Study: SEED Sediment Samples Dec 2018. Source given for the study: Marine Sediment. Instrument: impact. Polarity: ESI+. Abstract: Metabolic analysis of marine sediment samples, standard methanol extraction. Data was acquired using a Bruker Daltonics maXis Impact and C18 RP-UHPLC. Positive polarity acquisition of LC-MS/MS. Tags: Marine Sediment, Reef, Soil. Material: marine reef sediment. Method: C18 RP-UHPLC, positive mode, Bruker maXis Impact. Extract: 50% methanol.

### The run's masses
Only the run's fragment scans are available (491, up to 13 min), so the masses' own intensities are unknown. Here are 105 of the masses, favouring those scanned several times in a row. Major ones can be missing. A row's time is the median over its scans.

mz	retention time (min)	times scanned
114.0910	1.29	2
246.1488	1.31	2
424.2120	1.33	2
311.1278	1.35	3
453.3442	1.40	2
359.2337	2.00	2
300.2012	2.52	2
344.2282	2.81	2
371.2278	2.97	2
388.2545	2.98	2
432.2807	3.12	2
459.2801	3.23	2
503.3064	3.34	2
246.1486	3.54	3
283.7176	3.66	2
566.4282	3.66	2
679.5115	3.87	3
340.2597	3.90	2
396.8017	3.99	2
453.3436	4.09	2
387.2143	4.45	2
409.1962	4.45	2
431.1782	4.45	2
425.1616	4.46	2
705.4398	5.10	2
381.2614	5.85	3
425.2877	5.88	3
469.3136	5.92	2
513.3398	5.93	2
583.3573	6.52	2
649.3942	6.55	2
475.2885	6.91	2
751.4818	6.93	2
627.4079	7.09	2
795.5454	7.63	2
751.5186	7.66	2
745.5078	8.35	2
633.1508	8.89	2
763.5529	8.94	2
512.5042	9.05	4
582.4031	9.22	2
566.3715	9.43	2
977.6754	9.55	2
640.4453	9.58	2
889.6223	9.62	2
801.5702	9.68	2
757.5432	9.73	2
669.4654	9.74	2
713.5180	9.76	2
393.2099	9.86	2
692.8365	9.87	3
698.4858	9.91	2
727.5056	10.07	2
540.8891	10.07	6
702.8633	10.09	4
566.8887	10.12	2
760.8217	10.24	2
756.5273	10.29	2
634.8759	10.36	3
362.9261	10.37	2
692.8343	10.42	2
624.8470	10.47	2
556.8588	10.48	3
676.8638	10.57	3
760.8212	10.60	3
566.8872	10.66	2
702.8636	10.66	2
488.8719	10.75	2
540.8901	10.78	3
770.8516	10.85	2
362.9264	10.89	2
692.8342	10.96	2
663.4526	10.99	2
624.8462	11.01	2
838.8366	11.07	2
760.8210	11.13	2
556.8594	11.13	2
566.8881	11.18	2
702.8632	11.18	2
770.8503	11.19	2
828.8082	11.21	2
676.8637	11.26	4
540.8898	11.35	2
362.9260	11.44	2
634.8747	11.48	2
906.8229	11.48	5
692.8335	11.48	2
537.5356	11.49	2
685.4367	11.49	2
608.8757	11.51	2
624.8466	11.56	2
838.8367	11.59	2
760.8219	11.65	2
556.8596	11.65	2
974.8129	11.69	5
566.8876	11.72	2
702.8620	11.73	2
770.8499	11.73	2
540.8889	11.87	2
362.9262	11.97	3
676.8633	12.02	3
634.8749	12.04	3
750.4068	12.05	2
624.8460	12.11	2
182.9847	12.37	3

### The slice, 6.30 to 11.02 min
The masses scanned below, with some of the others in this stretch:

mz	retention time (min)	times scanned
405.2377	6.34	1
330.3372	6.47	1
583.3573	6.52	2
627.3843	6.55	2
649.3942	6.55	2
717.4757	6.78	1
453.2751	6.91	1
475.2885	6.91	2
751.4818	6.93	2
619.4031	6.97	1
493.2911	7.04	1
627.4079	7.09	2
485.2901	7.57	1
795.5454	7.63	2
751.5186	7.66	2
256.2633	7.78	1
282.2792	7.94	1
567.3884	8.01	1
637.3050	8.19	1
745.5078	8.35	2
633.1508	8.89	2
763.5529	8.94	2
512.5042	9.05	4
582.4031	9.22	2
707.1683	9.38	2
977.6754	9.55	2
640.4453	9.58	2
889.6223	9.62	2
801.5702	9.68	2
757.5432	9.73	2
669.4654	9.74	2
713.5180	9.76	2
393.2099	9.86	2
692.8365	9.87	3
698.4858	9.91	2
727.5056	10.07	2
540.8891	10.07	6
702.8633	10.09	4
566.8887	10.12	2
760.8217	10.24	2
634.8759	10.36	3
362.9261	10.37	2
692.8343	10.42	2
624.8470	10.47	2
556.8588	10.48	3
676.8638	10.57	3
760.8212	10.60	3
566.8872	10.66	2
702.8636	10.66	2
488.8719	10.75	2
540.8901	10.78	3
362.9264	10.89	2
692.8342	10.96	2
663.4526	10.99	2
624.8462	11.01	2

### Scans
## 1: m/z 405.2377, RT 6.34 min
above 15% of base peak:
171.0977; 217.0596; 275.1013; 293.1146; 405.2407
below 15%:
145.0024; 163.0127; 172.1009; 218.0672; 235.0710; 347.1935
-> Ion C18H39NaO6P+, likely [M+Na]+ of C18H39O6P; structure open.
Peaks: 405.2407 C18H39NaO6P+ (precursor) | 275.1013 C10H21NaO5P+ | 235.0710 C7H17NaO5P+ | 217.0596 C7H15NaO4P+ | 163.0127 C3H9NaO4P+ | 145.0024 C3H7NaO3P+

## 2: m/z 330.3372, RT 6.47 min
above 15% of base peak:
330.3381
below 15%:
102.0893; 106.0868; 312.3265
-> Ion formula C20H44NO2+; adduct and structure open.
Peaks: 330.3381 C20H44NO2+ (precursor) | 312.3265 C20H42NO+ (H2O lost) | 106.0868 C4H12NO2+

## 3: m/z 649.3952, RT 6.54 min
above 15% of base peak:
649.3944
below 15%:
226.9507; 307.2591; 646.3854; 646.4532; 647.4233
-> Tentative composition C34H58NaO10+. This scan alone may not settle the call.

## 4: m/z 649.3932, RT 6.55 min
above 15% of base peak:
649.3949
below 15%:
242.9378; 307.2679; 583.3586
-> Tentative composition C34H58NaO10+.

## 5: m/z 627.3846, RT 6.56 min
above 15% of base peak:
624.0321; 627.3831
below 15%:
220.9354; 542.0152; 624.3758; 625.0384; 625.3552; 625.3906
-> Tentative composition C33H51N6O6+. This scan alone may not settle the call.

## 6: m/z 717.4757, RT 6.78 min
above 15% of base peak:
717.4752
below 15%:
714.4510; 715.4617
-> Tentative composition C44H66N2O4P+. This scan alone may not settle the call.

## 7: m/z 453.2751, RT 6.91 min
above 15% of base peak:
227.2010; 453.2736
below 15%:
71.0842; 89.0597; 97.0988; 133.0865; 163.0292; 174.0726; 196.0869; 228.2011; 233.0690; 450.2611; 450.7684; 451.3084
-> Tentatively Repaglinide, CCOc1cc(CC(=O)NC(CC(C)C)c2ccccc2N2CCCCC2)ccc1C(=O)O (C27H36N2O4, [M+H]+). This scan alone may not settle the call.
Structure candidates for C27H36N2O4 [M+H]+, most likely first: Repaglinide, CCOc1cc(CC(=O)NC(CC(C)C)c2ccccc2N2CCCCC2)ccc1C(=O)O, p=0.56 | other, p=0.44
Peaks: 453.2736 C27H37N2O4+ (precursor) | 227.2010 C14H27O2+

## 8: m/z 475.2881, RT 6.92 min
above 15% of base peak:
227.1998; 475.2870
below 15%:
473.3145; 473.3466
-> Tentative composition C28H43O4S+.
Structure candidates for C28H42O4S [M+H]+, most likely first: Lunacalcipol, C=C1C(=CC=C2CCCC3(C)C(C(C)CC=CS(=O)(=O)C(C)(C)C)=CCC23)CC(O)CC1O, p=0.34 | other, p=0.66
Peaks: 475.2870 C28H43O4S+ (precursor) | 227.1998 C14H27O2+

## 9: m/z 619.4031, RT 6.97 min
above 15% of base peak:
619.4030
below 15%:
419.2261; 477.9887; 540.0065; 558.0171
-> Tentative composition C30H60NaO11+. This scan alone may not settle the call.

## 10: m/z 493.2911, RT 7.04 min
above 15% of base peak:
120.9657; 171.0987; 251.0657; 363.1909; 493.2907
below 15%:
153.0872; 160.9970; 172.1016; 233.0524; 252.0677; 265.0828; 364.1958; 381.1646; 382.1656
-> Ion C22H47NaO8P+, likely [M+Na]+ of C22H47O8P; structure open.
Peaks: 493.2907 C22H47NaO8P+ (precursor) | 381.1646 C14H31NaO8P+ | 363.1909 C15H33NaO6P+ | 251.0657 C7H17NaO6P+ | 171.0987 C7H16NaO3+

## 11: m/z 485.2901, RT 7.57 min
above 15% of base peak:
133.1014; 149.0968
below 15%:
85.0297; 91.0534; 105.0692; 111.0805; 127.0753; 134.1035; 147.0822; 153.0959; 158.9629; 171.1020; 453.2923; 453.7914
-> [M+H]+ of C29H40O6, probably CCCc1ccc(C2OC(C(O)CO)C3OC(c4ccc(CCC)cc4)OC(CCC)C3O2)cc1. Class: Benzene and substituted derivatives.
Structure candidates for C29H40O6 [M+H]+, most likely first: CCCc1ccc(C2OC(C(O)CO)C3OC(c4ccc(CCC)cc4)OC(CCC)C3O2)cc1, p=0.73 | other, p=0.27
Peaks: 171.1020 C9H15O3+ | 149.0968 C10H13O+ | 133.1014 C10H13+ | 127.0753 C7H11O2+ | 111.0805 C7H11O+ | 105.0692 C8H9+ | 91.0534 C7H7+ benzyl/tropylium

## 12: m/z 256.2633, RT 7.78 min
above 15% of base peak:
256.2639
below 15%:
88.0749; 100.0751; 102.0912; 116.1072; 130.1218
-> [M+H]+ of C16H33NO; probably Palmitamide, CCCCCCCCCCCCCCCC(N)=O or a near isomer. Class: Fatty Acyls.
Peaks: 256.2639 C16H34NO+ (precursor) | 130.1218 C7H16NO+ | 116.1072 C6H14NO+ | 102.0912 C5H12NO+ | 100.0751 C5H10NO+ | 88.0749 C4H10NO+

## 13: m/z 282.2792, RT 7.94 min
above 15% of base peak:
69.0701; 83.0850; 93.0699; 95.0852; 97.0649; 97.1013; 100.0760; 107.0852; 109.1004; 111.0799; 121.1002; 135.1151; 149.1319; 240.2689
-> Ion C18H36NO+, likely [M+H]+ of C18H35NO; structure open. Class: Fatty Acyls.
Peaks: 240.2689 C16H34N+ (C2H2O lost) | 149.1319 C11H17+ | 121.1002 C9H13+ | 111.0799 C7H11O+ | 109.1004 C8H13+ | 107.0852 C8H11+ | 100.0760 C5H10NO+ | 97.1013 C7H13+ | 97.0649 C6H9O+ | 95.0852 C7H11+ | 93.0699 C7H9+ | 83.0850 C6H11+ | 69.0701 C5H9+

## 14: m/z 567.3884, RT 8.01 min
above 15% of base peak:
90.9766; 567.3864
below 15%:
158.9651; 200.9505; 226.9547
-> Tentative composition C30H56NaO8+. This scan alone may not settle the call.

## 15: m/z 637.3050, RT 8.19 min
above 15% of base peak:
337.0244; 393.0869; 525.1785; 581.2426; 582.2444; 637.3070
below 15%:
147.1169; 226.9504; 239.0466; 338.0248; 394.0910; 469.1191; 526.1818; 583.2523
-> Tentative composition C33H51O8P2+.
Structure candidates for C33H50O8P2 [M+H]+, most likely first: CC(C)(C)c1ccc(OP2(=O)OCC3(CO2)COP(=O)(Oc2ccc(C(C)(C)C)cc2C(C)(C)C)OC3)c(C(C)(C)C)c1, p=0.47 | other, p=0.53
Peaks: 637.3070 C33H51O8P2+ (precursor) | 581.2426 C29H43O8P2+ (C4H8 lost) | 525.1785 C25H35O8P2+ | 393.0869 C15H23O8P2+ | 239.0466 C11H12O4P+ | 147.1169 C11H15+

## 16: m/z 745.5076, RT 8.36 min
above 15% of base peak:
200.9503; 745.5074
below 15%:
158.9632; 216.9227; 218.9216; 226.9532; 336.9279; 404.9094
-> Tentative composition C38H74NaO12+. Another ion of the same compound would help confirm this.

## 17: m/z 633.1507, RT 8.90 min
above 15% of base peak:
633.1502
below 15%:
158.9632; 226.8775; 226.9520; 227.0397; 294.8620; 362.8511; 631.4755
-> Tentative composition C33H31Cl2N4O3S+. This scan alone may not settle the call.
Structure candidates for C33H30Cl2N4O3S [M+H]+, most likely first: Cc1cc(C)c(C2C(C#N)=C(N)N(c3ccc(Cl)c([N+](=O)[O-])c3)C3=C2C(=O)CC(C)(C)C3)cc1CSc1ccc(Cl)cc1, p=0.08 | Cc1cc(CSc2ccc(Cl)cc2)c(C)c(C2C(C#N)=C(N)N(c3cc([N+](=O)[O-])ccc3Cl)C3=C2C(=O)CC(C)(C)C3)c1, p=0.04 | Cc1cc(C)c(C2C(C#N)=C(N)N(c3cc([N+](=O)[O-])ccc3Cl)C3=C2C(=O)CC(C)(C)C3)cc1CSc1ccc(Cl)cc1, p=0.04 | Cc1cc(C)c(C2C(C#N)=C(N)N(c3ccc(Cl)cc3[N+](=O)[O-])C3=C2C(=O)CC(C)(C)C3)cc1CSc1ccc(Cl)cc1, p=0.03 | Cc1cc(CSc2ccc(Cl)cc2)c(C)c(C2C(C#N)=C(N)N(c3ccc(Cl)c([N+](=O)[O-])c3)C3=C2C(=O)CC(C)(C)C3)c1, p=0.03 | other, p=0.78
Peaks: 633.1502 C33H31Cl2N4O3S+ (precursor) | 227.0397 C10H12ClN2S+

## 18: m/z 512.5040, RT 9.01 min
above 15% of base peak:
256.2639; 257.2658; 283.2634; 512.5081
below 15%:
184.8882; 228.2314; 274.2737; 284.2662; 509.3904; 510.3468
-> Candidate ion formulas, none certain: C32H66NO3+, score 0.79. The first would be C32H65NO3 as [M+H]+. If C32H66NO3+: fragments: 283.2634 C18H35O2+, 274.2737 C16H36NO2+, 256.2639 C16H34NO+, 228.2314 C14H30NO+. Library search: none.

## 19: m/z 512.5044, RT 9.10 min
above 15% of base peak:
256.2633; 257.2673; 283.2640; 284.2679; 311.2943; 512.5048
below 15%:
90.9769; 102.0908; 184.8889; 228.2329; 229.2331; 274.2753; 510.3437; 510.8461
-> Ion formula C32H66NO3+; adduct and structure open.

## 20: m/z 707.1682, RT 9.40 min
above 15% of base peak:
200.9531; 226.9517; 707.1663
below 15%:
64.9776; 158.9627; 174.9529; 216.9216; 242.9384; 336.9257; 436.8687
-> Likely siloxane background ion. This scan alone may not settle the call.

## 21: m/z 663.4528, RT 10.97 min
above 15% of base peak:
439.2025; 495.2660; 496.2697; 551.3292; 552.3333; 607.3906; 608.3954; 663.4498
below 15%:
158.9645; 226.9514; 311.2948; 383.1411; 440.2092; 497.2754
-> [M+H]+ of Tris(2,4-di-tert-butylphenyl)phosphate (C42H63O4P); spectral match. CC(C)(C)c1ccc(OP(=O)(Oc2ccc(C(C)(C)C)cc2C(C)(C)C)Oc2ccc(C(C)(C)C)cc2C(C)(C)C)c(C(C)(C)C)c1. Belongs to Organic phosphoric acids and derivatives.
Peaks: 663.4498 C42H64O4P+ (precursor) | 607.3906 C38H56O4P+ (C4H8 lost) | 551.3292 C34H48O4P+ | 495.2660 C30H40O4P+ | 440.2092 C26H33O4P+• | 439.2025 C26H32O4P+ | 383.1411 C22H24O4P+

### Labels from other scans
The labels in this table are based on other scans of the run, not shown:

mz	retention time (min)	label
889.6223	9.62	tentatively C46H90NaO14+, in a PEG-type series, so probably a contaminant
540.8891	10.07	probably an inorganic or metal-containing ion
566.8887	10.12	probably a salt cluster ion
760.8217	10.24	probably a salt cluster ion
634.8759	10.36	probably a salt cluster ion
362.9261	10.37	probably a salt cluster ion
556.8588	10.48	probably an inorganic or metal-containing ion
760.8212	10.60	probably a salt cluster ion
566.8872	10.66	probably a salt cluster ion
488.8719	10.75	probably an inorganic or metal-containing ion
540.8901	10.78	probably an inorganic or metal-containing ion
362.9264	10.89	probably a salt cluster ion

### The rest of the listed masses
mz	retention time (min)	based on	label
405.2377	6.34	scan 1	probably C18H39O6P [M+Na]+
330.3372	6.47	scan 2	C20H44NO2+
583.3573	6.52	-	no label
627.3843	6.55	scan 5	tentatively C33H51N6O6+
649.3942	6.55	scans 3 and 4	tentatively C34H58NaO10+
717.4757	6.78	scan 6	tentatively C44H66N2O4P+
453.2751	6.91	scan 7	tentatively Repaglinide, C27H36N2O4 [M+H]+
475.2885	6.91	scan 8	tentatively C28H43O4S+
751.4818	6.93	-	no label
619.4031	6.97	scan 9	tentatively C30H60NaO11+
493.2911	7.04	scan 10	probably C22H47O8P [M+Na]+
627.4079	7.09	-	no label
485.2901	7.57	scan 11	likely CCCc1ccc(C2OC(C(O)CO)C3OC(c4ccc(CCC)cc4)OC(CCC)C3O2)cc1, C29H40O6 [M+H]+
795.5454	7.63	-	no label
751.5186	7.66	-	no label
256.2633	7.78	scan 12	likely Palmitamide or an isomer, C16H33NO [M+H]+, usually a lab contaminant
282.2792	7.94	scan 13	probably C18H35NO [M+H]+
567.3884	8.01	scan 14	tentatively C30H56NaO8+
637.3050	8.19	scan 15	tentatively C33H51O8P2+
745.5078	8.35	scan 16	tentatively C38H74NaO12+
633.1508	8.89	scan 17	tentatively C33H31Cl2N4O3S+
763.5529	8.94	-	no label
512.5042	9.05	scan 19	probably C32H66NO3+
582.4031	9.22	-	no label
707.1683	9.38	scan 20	probably a siloxane background ion
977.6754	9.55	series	probably an ethoxylated polymer, one of a series with steps of C2H4O
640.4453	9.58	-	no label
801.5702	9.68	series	probably an ethoxylated polymer, one of a series with steps of C2H4O
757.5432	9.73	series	probably an ethoxylated polymer, one of a series with steps of C2H4O
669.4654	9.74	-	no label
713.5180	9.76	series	probably an ethoxylated polymer, one of a series with steps of C2H4O
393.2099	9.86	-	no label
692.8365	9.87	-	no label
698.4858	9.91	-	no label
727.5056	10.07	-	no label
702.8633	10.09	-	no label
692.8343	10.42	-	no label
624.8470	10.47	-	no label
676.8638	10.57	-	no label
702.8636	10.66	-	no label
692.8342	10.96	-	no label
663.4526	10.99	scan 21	putatively Tris(2,4-di-tert-butylphenyl)phosphate, C42H63O4P [M+H]+, usually a lab contaminant
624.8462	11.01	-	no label